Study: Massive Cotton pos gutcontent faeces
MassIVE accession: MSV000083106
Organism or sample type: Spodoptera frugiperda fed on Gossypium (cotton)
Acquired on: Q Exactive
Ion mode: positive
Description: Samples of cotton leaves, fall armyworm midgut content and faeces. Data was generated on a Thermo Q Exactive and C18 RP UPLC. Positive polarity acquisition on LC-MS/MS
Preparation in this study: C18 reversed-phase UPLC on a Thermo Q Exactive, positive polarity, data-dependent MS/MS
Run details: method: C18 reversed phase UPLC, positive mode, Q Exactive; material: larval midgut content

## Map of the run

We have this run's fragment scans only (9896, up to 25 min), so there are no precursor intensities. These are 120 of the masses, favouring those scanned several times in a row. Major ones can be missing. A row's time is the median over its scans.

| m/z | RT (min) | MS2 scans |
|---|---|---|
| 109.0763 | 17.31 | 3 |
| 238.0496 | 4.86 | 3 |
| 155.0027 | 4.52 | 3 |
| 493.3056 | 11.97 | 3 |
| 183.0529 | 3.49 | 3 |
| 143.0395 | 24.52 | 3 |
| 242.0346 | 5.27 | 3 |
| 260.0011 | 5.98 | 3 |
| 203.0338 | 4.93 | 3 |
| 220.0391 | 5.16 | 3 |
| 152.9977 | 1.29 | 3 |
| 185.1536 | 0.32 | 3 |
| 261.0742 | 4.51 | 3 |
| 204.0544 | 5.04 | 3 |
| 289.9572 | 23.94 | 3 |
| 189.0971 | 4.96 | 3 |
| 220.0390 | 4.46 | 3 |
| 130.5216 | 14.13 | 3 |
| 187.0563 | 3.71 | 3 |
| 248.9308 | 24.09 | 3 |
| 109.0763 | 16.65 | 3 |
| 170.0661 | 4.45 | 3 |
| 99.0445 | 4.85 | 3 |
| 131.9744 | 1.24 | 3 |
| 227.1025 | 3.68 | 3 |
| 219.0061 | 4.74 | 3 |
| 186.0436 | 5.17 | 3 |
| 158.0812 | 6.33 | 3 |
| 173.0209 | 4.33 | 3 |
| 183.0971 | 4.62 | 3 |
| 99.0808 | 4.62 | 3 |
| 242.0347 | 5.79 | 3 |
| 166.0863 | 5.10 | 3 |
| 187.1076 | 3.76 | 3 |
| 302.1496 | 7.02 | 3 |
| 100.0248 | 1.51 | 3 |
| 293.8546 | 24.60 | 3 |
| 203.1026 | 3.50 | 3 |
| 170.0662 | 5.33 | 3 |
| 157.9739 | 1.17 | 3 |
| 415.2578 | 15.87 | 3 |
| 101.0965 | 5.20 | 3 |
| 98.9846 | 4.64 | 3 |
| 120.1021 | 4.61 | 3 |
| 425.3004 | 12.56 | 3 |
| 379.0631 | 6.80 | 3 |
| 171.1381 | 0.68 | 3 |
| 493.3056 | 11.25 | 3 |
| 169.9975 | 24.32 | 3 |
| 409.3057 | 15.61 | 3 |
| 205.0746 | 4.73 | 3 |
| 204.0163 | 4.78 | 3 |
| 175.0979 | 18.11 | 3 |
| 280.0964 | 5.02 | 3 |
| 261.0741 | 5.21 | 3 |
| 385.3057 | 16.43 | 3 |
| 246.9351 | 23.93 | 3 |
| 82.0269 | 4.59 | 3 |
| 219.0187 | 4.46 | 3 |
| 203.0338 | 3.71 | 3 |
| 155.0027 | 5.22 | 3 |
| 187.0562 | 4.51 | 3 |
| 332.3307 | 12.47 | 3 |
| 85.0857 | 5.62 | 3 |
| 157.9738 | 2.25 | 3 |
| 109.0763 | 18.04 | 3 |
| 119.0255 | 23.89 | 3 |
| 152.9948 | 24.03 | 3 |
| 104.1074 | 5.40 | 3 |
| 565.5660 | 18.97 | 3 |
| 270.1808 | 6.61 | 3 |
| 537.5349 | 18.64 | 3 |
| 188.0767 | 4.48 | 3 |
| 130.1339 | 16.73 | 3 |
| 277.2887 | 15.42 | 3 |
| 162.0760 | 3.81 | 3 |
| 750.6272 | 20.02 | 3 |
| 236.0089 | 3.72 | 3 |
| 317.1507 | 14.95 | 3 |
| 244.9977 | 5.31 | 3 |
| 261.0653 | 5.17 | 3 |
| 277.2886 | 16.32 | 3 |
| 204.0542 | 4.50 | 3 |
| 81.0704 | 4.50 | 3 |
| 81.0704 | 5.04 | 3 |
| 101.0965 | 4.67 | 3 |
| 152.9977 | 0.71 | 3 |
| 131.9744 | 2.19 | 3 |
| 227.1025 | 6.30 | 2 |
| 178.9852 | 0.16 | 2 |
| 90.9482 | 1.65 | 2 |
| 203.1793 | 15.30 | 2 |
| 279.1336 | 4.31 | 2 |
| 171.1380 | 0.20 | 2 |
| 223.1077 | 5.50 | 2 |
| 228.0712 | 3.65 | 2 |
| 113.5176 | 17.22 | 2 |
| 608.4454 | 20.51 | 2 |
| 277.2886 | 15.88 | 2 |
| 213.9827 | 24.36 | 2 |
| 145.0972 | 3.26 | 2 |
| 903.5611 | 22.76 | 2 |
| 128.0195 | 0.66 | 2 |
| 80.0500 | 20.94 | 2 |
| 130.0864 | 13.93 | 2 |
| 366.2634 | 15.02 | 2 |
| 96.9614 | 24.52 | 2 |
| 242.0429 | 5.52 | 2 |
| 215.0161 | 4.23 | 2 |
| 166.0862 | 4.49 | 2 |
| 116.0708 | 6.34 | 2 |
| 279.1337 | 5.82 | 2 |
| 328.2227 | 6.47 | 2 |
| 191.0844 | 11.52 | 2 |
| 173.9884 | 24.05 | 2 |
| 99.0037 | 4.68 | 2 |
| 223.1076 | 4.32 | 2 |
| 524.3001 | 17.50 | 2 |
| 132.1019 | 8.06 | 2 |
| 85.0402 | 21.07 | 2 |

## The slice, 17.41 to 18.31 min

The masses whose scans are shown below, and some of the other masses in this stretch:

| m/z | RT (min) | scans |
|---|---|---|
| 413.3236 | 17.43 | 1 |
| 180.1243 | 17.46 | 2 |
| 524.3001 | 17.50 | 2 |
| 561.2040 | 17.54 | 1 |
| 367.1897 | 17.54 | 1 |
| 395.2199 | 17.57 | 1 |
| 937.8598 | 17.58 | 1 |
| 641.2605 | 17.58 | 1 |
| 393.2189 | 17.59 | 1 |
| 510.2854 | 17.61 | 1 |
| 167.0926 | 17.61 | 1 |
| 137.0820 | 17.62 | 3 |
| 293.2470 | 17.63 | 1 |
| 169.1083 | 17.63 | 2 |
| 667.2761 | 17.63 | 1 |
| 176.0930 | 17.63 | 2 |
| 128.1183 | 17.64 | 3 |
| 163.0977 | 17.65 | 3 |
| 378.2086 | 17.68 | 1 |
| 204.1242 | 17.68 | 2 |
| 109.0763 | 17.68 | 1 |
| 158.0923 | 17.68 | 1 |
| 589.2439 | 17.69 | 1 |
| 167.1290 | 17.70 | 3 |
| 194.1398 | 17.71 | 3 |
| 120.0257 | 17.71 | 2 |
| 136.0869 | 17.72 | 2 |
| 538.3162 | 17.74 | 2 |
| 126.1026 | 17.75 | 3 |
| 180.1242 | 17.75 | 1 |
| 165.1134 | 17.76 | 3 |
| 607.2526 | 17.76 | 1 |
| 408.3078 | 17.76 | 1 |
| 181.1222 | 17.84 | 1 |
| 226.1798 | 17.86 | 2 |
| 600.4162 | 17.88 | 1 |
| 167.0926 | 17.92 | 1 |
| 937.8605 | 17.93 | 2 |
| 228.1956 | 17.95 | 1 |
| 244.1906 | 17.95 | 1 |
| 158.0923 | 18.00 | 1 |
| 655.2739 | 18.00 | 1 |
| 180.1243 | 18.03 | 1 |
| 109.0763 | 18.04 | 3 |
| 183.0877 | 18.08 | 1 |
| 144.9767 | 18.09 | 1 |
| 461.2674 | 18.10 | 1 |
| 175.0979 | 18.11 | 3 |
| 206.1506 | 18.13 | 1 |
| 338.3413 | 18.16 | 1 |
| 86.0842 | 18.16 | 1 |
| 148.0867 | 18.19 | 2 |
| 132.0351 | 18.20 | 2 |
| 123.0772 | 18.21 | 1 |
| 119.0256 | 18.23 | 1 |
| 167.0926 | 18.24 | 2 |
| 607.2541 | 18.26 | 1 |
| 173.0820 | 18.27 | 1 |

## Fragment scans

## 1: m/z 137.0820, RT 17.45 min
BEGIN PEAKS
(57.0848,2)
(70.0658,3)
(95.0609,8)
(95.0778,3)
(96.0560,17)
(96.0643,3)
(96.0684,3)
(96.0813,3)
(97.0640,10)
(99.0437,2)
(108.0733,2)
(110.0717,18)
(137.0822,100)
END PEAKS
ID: Composition C6H9N4+; not identified further. (p = 1.00).
Fragment ions:
- m/z 70.0658 C4H8N+ (C2HN3 lost)
- m/z 95.0609 C5H7N2+ (CH2N2 lost)
- m/z 96.0560 C4H6N3+ (C2H3N lost)
- m/z 110.0717 C5H8N3+ (HCN lost)
- m/z 137.0822 C6H9N4+ (precursor)

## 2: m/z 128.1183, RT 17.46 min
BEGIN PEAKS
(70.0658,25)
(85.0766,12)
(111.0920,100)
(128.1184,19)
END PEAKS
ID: Composition C6H14N3+; not identified further. (p = 1.00).
Fragment ions:
- m/z 70.0658 C4H8N+ (C2H6N2 lost)
- m/z 85.0766 C4H9N2+ (C2H5N lost)
- m/z 111.0920 C6H11N2+ (NH3 lost)
- m/z 128.1184 C6H14N3+ (precursor)
Ranked candidates for C6H13N3 [M+H]+:
- 6% (2-methyl-1,4,5,6-tetrahydropyrimidin-6-yl)methanamine, CC1=NCCC(CN)N1
- 6% 3-(3-aminopropylamino)propanenitrile, N#CCCNCCCN
- 88% not listed

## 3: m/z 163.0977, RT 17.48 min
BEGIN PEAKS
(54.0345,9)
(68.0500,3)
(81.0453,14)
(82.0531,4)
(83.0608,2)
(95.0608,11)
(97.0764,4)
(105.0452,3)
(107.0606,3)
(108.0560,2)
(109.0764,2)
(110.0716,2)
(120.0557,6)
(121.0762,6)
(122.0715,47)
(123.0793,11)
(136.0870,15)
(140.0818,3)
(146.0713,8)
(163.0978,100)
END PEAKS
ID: Composition C8H11N4+; not identified further. (p = 1.00).
Fragment ions:
- m/z 54.0345 C3H4N+ (C5H7N3 lost)
- m/z 68.0500 C4H6N+ (C4H5N3 lost)
- m/z 81.0453 C4H5N2+ (C4H6N2 lost)
- m/z 83.0608 C4H7N2+ (C4H4N2 lost)
- m/z 95.0608 C5H7N2+ (C3H4N2 lost)
- m/z 97.0764 C5H9N2+ (C3H2N2 lost)
- m/z 105.0452 C6H5N2+ (C2H6N2 lost)
- m/z 107.0606 C6H7N2+ (C2H4N2 lost)
- m/z 108.0560 C5H6N3+ (C3H5N lost)
- m/z 109.0764 C6H9N2+ (C2H2N2 lost)
- m/z 110.0716 C5H8N3+ (C3H3N lost)
- m/z 120.0557 C6H6N3+ (C2H5N lost)
- m/z 121.0762 C7H9N2+ (CH2N2 lost)
- m/z 122.0715 C6H8N3+ (C2H3N lost)
- m/z 123.0793 C6H9N3+•
- m/z 136.0870 C7H10N3+ (HCN lost)
- m/z 146.0713 C8H8N3+ (NH3 lost)
- m/z 163.0978 C8H11N4+ (precursor)

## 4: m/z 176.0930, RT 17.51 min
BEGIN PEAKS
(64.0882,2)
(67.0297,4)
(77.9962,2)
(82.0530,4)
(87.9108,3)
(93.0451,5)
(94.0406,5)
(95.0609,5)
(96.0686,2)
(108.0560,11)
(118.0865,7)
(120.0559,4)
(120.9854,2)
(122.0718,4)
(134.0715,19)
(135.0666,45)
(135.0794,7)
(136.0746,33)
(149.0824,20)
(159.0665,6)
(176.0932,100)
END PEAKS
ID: Composition C8H10N5+; not identified further. This ion alone may not settle the call. (p = 0.98).
Fragment ions:
- m/z 67.0297 C3H3N2+ (C5H7N3 lost)
- m/z 93.0451 C5H5N2+ (C3H5N3 lost)
- m/z 94.0406 C4H4N3+ (C4H6N2 lost)
- m/z 95.0609 C5H7N2+ (C3H3N3 lost)
- m/z 108.0560 C5H6N3+ (C3H4N2 lost)
- m/z 120.0559 C6H6N3+ (C2H4N2 lost)
- m/z 122.0718 C6H8N3+ (C2H2N2 lost)
- m/z 134.0715 C7H8N3+ (CH2N2 lost)
- m/z 135.0666 C6H7N4+ (C2H3N lost)
- m/z 135.0794 C7H9N3+•
- m/z 136.0746 C6H8N4+•
- m/z 149.0824 C7H9N4+ (HCN lost)
- m/z 159.0665 C8H7N4+ (NH3 lost)
- m/z 176.0932 C8H10N5+ (precursor)

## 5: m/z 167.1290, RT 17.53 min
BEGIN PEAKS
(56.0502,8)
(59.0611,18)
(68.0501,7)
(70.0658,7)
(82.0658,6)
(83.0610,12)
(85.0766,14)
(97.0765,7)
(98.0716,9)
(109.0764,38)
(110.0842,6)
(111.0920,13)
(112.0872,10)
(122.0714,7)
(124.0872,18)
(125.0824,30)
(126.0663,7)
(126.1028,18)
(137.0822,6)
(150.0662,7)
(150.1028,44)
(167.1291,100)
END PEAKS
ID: Composition C8H15N4+; not identified further. (p = 0.99).
Fragment ions:
- m/z 56.0502 C3H6N+ (C5H9N3 lost)
- m/z 59.0611 C2H7N2+ (C6H8N2 lost)
- m/z 68.0501 C4H6N+ (C4H9N3 lost)
- m/z 70.0658 C4H8N+ (C4H7N3 lost)
- m/z 82.0658 C5H8N+ (C3H7N3 lost)
- m/z 83.0610 C4H7N2+ (C4H8N2 lost)
- m/z 85.0766 C4H9N2+ (C4H6N2 lost)
- m/z 97.0765 C5H9N2+ (C3H6N2 lost)
- m/z 98.0716 C4H8N3+ (C4H7N lost)
- m/z 109.0764 C6H9N2+ (C2H6N2 lost)
- m/z 111.0920 C6H11N2+ (C2H4N2 lost)
- m/z 112.0872 C5H10N3+ (C3H5N lost)
- m/z 122.0714 C6H8N3+ (C2H7N lost)
- m/z 124.0872 C6H10N3+ (C2H5N lost)
- m/z 125.0824 C5H9N4+ (C3H6 lost)
- m/z 126.1028 C6H12N3+ (C2H3N lost)
- m/z 137.0822 C6H9N4+ (C2H6 lost)
- m/z 150.1028 C8H12N3+ (NH3 lost)
- m/z 167.1291 C8H15N4+ (precursor)

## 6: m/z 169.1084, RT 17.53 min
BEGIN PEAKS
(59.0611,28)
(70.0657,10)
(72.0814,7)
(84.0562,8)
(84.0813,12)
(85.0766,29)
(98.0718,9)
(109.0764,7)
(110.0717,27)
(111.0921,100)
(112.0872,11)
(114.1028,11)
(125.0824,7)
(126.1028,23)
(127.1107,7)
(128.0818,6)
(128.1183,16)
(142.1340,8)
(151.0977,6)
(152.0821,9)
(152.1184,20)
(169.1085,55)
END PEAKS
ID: Composition C7H13N4O+; not identified further. (p = 0.98).
Fragment ions:
- m/z 59.0611 C2H7N2+ (C5H6N2O lost)
- m/z 70.0657 C4H8N+ (C3H5N3O lost)
- m/z 72.0814 C4H10N+ (C3H3N3O lost)
- m/z 84.0562 C3H6N3+ (C4H7NO lost)
- m/z 84.0813 C5H10N+ (C2H3N3O lost)
- m/z 85.0766 C4H9N2+ (C3H4N2O lost)
- m/z 98.0718 C4H8N3+ (C3H5NO lost)
- m/z 109.0764 C6H9N2+ (CH4N2O lost)
- m/z 110.0717 C5H8N3+ (C2H5NO lost)
- m/z 111.0921 C6H11N2+ (CH2N2O lost)
- m/z 112.0872 C5H10N3+ (C2H3NO lost)
- m/z 114.1028 C5H12N3+ (C2HNO lost)
- m/z 125.0824 C5H9N4+ (C2H4O lost)
- m/z 126.1028 C6H12N3+ (HNCO lost)
- m/z 128.0818 C5H10N3O+ (C2H3N lost)
- m/z 151.0977 C7H11N4+ (H2O lost)
- m/z 152.0821 C7H10N3O+ (NH3 lost)
- m/z 169.1085 C7H13N4O+ (precursor)

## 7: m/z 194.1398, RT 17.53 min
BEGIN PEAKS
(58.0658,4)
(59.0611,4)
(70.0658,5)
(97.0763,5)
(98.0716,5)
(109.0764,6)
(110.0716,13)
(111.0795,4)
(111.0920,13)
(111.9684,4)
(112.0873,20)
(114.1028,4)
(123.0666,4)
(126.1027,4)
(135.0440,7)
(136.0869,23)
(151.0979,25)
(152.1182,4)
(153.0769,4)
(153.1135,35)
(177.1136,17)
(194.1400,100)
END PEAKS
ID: Composition C9H16N5+; not identified further. (p = 1.00).
Fragment ions:
- m/z 58.0658 C3H8N+ (C6H8N4 lost)
- m/z 59.0611 C2H7N2+ (C7H9N3 lost)
- m/z 70.0658 C4H8N+ (C5H8N4 lost)
- m/z 97.0763 C5H9N2+ (C4H7N3 lost)
- m/z 98.0716 C4H8N3+ (C5H8N2 lost)
- m/z 109.0764 C6H9N2+ (C3H7N3 lost)
- m/z 110.0716 C5H8N3+ (C4H8N2 lost)
- m/z 111.0920 C6H11N2+ (C3H5N3 lost)
- m/z 112.0873 C5H10N3+ (C4H6N2 lost)
- m/z 114.1028 C5H12N3+ (C4H4N2 lost)
- m/z 123.0666 C5H7N4+ (C4H9N lost)
- m/z 126.1027 C6H12N3+ (C3H4N2 lost)
- m/z 136.0869 C7H10N3+ (C2H6N2 lost)
- m/z 151.0979 C7H11N4+ (C2H5N lost)
- m/z 152.1182 C8H14N3+ (CH2N2 lost)
- m/z 153.1135 C7H13N4+ (C2H3N lost)
- m/z 194.1400 C9H16N5+ (precursor)

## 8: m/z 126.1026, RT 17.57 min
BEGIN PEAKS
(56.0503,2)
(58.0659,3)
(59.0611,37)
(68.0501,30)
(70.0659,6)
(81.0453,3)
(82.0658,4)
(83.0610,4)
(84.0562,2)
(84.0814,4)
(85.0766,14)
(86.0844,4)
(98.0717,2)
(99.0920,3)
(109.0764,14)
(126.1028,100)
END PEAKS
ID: Composition C6H12N3+; not identified further. (p = 1.00).
Fragment ions:
- m/z 56.0503 C3H6N+ (C3H6N2 lost)
- m/z 58.0659 C3H8N+ (C3H4N2 lost)
- m/z 59.0611 C2H7N2+ (C4H5N lost)
- m/z 68.0501 C4H6N+ (C2H6N2 lost)
- m/z 70.0659 C4H8N+ (C2H4N2 lost)
- m/z 81.0453 C4H5N2+ (C2H7N lost)
- m/z 82.0658 C5H8N+ (CH4N2 lost)
- m/z 83.0610 C4H7N2+ (C2H5N lost)
- m/z 84.0562 C3H6N3+ (C3H6 lost)
- m/z 84.0814 C5H10N+ (CH2N2 lost)
- m/z 85.0766 C4H9N2+ (C2H3N lost)
- m/z 98.0717 C4H8N3+ (C2H4 lost)
- m/z 99.0920 C5H11N2+ (HCN lost)
- m/z 109.0764 C6H9N2+ (NH3 lost)
- m/z 126.1028 C6H12N3+ (precursor)

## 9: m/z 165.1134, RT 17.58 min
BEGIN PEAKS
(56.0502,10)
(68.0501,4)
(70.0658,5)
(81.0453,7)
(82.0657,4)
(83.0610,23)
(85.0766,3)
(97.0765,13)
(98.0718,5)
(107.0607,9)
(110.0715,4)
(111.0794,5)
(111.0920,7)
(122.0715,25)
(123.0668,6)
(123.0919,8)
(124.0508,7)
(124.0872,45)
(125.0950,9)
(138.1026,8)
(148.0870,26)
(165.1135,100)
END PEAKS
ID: Composition C8H13N4+; not identified further. (p = 1.00).
Fragment ions:
- m/z 56.0502 C3H6N+ (C5H7N3 lost)
- m/z 68.0501 C4H6N+ (C4H7N3 lost)
- m/z 70.0658 C4H8N+ (C4H5N3 lost)
- m/z 81.0453 C4H5N2+ (C4H8N2 lost)
- m/z 82.0657 C5H8N+ (C3H5N3 lost)
- m/z 83.0610 C4H7N2+ (C4H6N2 lost)
- m/z 85.0766 C4H9N2+ (C4H4N2 lost)
- m/z 97.0765 C5H9N2+ (C3H4N2 lost)
- m/z 98.0718 C4H8N3+ (C4H5N lost)
- m/z 107.0607 C6H7N2+ (C2H6N2 lost)
- m/z 110.0715 C5H8N3+ (C3H5N lost)
- m/z 111.0920 C6H11N2+ (C2H2N2 lost)
- m/z 122.0715 C6H8N3+ (C2H5N lost)
- m/z 123.0668 C5H7N4+ (C3H6 lost)
- m/z 123.0919 C7H11N2+ (CH2N2 lost)
- m/z 124.0872 C6H10N3+ (C2H3N lost)
- m/z 138.1026 C7H12N3+ (HCN lost)
- m/z 148.0870 C8H10N3+ (NH3 lost)
- m/z 165.1135 C8H13N4+ (precursor)

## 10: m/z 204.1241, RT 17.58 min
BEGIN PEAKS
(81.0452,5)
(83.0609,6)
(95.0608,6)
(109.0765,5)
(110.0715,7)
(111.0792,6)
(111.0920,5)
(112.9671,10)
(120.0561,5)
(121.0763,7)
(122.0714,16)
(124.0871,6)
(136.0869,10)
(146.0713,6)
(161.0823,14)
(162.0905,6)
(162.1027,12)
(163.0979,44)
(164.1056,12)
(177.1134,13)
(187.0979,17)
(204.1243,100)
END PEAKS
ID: Composition C10H14N5+; not identified further. (p = 1.00).
Fragment ions:
- m/z 81.0452 C4H5N2+ (C6H9N3 lost)
- m/z 83.0609 C4H7N2+ (C6H7N3 lost)
- m/z 95.0608 C5H7N2+ (C5H7N3 lost)
- m/z 109.0765 C6H9N2+ (C4H5N3 lost)
- m/z 110.0715 C5H8N3+ (C5H6N2 lost)
- m/z 111.0920 C6H11N2+ (C4H3N3 lost)
- m/z 120.0561 C6H6N3+ (C4H8N2 lost)
- m/z 121.0763 C7H9N2+ (C3H5N3 lost)
- m/z 122.0714 C6H8N3+ (C4H6N2 lost)
- m/z 124.0871 C6H10N3+ (C4H4N2 lost)
- m/z 136.0869 C7H10N3+ (C3H4N2 lost)
- m/z 146.0713 C8H8N3+ (C2H6N2 lost)
- m/z 161.0823 C8H9N4+ (C2H5N lost)
- m/z 162.0905 C8H10N4+•
- m/z 162.1027 C9H12N3+ (CH2N2 lost)
- m/z 163.0979 C8H11N4+ (C2H3N lost)
- m/z 164.1056 C8H12N4+•
- m/z 187.0979 C10H11N4+ (NH3 lost)
- m/z 204.1243 C10H14N5+ (precursor)

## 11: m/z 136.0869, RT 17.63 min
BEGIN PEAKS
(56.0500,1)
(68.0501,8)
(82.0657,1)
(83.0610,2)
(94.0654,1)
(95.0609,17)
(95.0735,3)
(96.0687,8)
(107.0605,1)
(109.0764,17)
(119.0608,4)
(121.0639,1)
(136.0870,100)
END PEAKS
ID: Composition C7H10N3+; not identified further. (p = 1.00).
Fragment ions:
- m/z 56.0500 C3H6N+ (C4H4N2 lost)
- m/z 68.0501 C4H6N+ (C3H4N2 lost)
- m/z 82.0657 C5H8N+ (C2H2N2 lost)
- m/z 83.0610 C4H7N2+ (C3H3N lost)
- m/z 94.0654 C6H8N+ (CH2N2 lost)
- m/z 95.0609 C5H7N2+ (C2H3N lost)
- m/z 107.0605 C6H7N2+ (CH3N lost)
- m/z 109.0764 C6H9N2+ (HCN lost)
- m/z 119.0608 C7H7N2+ (NH3 lost)
- m/z 136.0870 C7H10N3+ (precursor)

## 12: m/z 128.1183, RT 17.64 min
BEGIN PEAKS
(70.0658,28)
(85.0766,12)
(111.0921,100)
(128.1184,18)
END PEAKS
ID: Composition C6H14N3+; not identified further. (p = 1.00).
Fragment ions:
- m/z 70.0658 C4H8N+ (C2H6N2 lost)
- m/z 85.0766 C4H9N2+ (C2H5N lost)
- m/z 111.0921 C6H11N2+ (NH3 lost)
- m/z 128.1184 C6H14N3+ (precursor)
Ranked candidates for C6H13N3 [M+H]+:
- 6% (2-methyl-1,4,5,6-tetrahydropyrimidin-6-yl)methanamine, CC1=NCCC(CN)N1
- 6% 3-(3-aminopropylamino)propanenitrile, N#CCCNCCCN
- 88% not listed

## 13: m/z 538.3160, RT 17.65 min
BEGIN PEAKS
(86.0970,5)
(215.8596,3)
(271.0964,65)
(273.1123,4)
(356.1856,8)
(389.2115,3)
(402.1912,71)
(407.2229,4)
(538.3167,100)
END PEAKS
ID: Level 4: C32H44NO6+.
Fragment ions:
- m/z 86.0970 C5H12N+
- m/z 271.0964 C16H15O4+
- m/z 273.1123 C16H17O4+
- m/z 356.1856 C21H26NO4+ (C11H18O2 lost)
- m/z 389.2115 C26H29O3+ (C6H15NO3 lost)
- m/z 402.1912 C22H28NO6+ (C10H16 lost)
- m/z 407.2229 C26H31O4+ (C6H13NO2 lost)
- m/z 538.3167 C32H44NO6+ (precursor)

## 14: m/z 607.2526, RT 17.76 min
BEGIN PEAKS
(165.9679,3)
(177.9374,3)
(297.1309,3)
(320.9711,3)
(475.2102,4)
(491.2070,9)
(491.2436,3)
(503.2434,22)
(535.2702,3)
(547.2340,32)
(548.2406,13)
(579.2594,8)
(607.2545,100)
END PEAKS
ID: Precursor loses CO to 579.2594, C2H4O2 to 547.2340, C5H8O4 to 475.2102. No confident formula. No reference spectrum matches.

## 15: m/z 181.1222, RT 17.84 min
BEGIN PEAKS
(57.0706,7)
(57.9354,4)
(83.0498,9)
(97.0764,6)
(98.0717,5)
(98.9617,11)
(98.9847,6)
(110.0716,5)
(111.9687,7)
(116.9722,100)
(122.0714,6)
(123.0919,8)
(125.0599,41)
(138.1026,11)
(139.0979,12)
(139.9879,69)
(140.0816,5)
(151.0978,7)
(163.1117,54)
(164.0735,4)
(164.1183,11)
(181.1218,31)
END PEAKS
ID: Best ion formula, uncertain: C11H17O2+. Much of the strong signal is not assigned to this ion.

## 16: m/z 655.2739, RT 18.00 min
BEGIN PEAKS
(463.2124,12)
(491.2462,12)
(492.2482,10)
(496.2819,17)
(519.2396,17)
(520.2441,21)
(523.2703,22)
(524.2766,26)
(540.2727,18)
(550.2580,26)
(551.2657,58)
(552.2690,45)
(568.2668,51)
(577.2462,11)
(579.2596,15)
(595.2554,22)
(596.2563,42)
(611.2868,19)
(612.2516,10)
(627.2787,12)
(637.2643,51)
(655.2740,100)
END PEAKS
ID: Precursor loses H2O to 637.2643, CO2 to 611.2868, C2H4O2 to 595.2554. Tentative formulas, best first: C35H42F2N2O6P+, score 0.74; C34H40N4NaO8+, score 0.26. The first would be C35H41F2N2O6P as [M+H]+. Assuming C35H42F2N2O6P+: fragment formulas: 637.2643 C35H40F2N2O5P+, 627.2787 C34H42F2N2O5P+, 611.2868 C34H42F2N2O4P+, 596.2563 C33H40FNO6P+, 595.2554 C33H38F2N2O4P+, 579.2596 C33H38F2N2O3P+, 496.2819 C34H36F2N+, 491.2462 C29H36N2O3P+. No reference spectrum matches.

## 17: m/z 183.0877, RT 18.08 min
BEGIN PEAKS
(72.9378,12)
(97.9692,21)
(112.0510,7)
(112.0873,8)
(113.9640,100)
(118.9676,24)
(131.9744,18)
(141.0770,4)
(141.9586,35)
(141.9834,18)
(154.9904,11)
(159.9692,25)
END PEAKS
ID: Composition C7H11N4O2+; not identified further. Possibly formed in the source. Much of the strong signal is not assigned to this ion.

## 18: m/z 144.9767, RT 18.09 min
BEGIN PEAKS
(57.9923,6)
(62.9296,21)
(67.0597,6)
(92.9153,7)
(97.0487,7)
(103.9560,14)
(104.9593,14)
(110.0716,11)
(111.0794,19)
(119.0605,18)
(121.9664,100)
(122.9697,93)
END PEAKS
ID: Reads as inorganic or metal-containing ion. (p = 0.80)

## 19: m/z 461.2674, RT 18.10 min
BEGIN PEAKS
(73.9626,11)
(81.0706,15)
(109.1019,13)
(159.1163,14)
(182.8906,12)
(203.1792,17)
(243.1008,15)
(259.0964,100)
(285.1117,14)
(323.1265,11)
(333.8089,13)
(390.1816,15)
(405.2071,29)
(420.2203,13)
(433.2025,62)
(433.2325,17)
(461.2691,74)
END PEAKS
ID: Precursor loses C4H8 to 405.2071. By mass alone: 109.1019 C8H13+, 81.0706 C6H9+. No confident formula. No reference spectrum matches.

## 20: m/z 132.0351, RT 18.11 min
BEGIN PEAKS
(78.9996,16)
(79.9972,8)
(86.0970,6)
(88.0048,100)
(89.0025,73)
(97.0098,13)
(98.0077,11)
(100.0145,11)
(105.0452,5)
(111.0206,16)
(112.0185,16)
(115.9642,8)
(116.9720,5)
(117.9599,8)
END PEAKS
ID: No confident formula. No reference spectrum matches.

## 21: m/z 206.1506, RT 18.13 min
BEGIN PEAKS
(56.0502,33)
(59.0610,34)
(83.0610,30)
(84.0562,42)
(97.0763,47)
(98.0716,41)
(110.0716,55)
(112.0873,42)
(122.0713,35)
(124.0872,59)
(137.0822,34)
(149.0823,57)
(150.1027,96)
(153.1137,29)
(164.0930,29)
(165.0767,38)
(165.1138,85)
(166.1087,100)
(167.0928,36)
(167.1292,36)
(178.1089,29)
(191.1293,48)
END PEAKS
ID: By mass alone: 59.0610 C2H7N2+, 56.0502 C3H6N+. No confident formula. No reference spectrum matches.

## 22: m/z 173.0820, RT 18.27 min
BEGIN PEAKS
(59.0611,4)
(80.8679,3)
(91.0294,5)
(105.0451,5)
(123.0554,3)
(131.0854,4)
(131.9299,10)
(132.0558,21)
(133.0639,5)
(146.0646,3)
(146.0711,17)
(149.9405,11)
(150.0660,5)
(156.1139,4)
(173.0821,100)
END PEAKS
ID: Precursor loses HCN to 146.0711. By mass alone: 146.0711 C8H8N3+, 132.0558 C7H6N3+, 131.0854 C10H11+, 105.0451 C6H5N2+, 91.0294 C5H3N2+. No confident formula. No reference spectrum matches.

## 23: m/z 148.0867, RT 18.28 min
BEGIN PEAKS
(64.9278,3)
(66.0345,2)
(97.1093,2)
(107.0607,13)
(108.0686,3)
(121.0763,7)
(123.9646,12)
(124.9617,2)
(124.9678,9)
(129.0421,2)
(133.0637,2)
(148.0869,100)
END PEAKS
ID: Composition C8H10N3+; not identified further.

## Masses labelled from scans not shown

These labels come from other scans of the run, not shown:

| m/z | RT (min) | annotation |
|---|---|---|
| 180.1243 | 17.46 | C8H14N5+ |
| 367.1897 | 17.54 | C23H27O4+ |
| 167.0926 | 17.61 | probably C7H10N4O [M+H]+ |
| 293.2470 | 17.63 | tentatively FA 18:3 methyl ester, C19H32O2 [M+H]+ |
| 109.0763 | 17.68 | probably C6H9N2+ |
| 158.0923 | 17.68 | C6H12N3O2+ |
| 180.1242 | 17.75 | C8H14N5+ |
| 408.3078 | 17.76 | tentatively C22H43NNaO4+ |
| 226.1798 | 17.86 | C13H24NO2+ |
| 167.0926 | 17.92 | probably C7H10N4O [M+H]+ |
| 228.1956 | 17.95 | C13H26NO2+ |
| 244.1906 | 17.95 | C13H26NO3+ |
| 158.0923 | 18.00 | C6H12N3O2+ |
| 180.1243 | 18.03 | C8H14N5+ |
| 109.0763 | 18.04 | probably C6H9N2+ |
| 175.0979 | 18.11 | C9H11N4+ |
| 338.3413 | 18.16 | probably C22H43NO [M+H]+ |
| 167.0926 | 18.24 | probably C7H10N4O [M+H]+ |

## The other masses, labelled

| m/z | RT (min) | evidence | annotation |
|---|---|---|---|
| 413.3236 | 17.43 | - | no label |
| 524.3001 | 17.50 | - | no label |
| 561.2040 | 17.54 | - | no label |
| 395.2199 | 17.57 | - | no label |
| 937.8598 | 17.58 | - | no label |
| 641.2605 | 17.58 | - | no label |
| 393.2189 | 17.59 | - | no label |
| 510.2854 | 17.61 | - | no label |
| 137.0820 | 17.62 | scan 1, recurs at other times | C6H9N4+ (perhaps background, or a peak's tail) |
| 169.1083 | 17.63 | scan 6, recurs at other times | C7H13N4O+ (perhaps background, or a peak's tail) |
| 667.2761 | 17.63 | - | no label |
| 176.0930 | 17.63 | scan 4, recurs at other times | probably C8H10N5+ (perhaps background, or a peak's tail) |
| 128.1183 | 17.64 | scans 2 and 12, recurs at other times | C6H14N3+ (perhaps background, or a peak's tail) |
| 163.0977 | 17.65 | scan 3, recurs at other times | C8H11N4+ (perhaps background, or a peak's tail) |
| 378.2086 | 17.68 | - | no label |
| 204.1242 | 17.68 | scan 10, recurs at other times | C10H14N5+ (perhaps background, or a peak's tail) |
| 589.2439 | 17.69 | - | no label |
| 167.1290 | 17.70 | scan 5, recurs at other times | C8H15N4+ (perhaps background, or a peak's tail) |
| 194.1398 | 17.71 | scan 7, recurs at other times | C9H16N5+ (perhaps background, or a peak's tail) |
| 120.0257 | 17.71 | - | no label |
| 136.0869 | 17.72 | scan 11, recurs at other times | C7H10N3+ (perhaps background, or a peak's tail) |
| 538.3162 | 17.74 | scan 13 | C32H44NO6+ |
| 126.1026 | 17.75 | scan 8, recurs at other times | C6H12N3+ (perhaps background, or a peak's tail) |
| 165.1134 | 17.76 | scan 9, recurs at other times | C8H13N4+ (perhaps background, or a peak's tail) |
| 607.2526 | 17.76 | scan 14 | no label |
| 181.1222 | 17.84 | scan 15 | tentatively C11H17O2+ (the spectrum may be mixed) |
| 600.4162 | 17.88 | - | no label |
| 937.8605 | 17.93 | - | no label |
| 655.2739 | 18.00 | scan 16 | no label |
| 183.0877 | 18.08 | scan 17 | probably C7H11N4O2+ (the spectrum may be mixed) |
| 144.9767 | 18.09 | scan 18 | probably an inorganic or metal-containing ion |
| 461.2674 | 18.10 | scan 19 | no label |
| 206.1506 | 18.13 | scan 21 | no label |
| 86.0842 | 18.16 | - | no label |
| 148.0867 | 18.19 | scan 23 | probably C8H10N3+ |
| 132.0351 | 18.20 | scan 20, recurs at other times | no label (perhaps background, or a peak's tail) |
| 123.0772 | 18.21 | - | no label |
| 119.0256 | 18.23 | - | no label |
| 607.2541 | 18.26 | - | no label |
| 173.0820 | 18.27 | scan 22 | no label |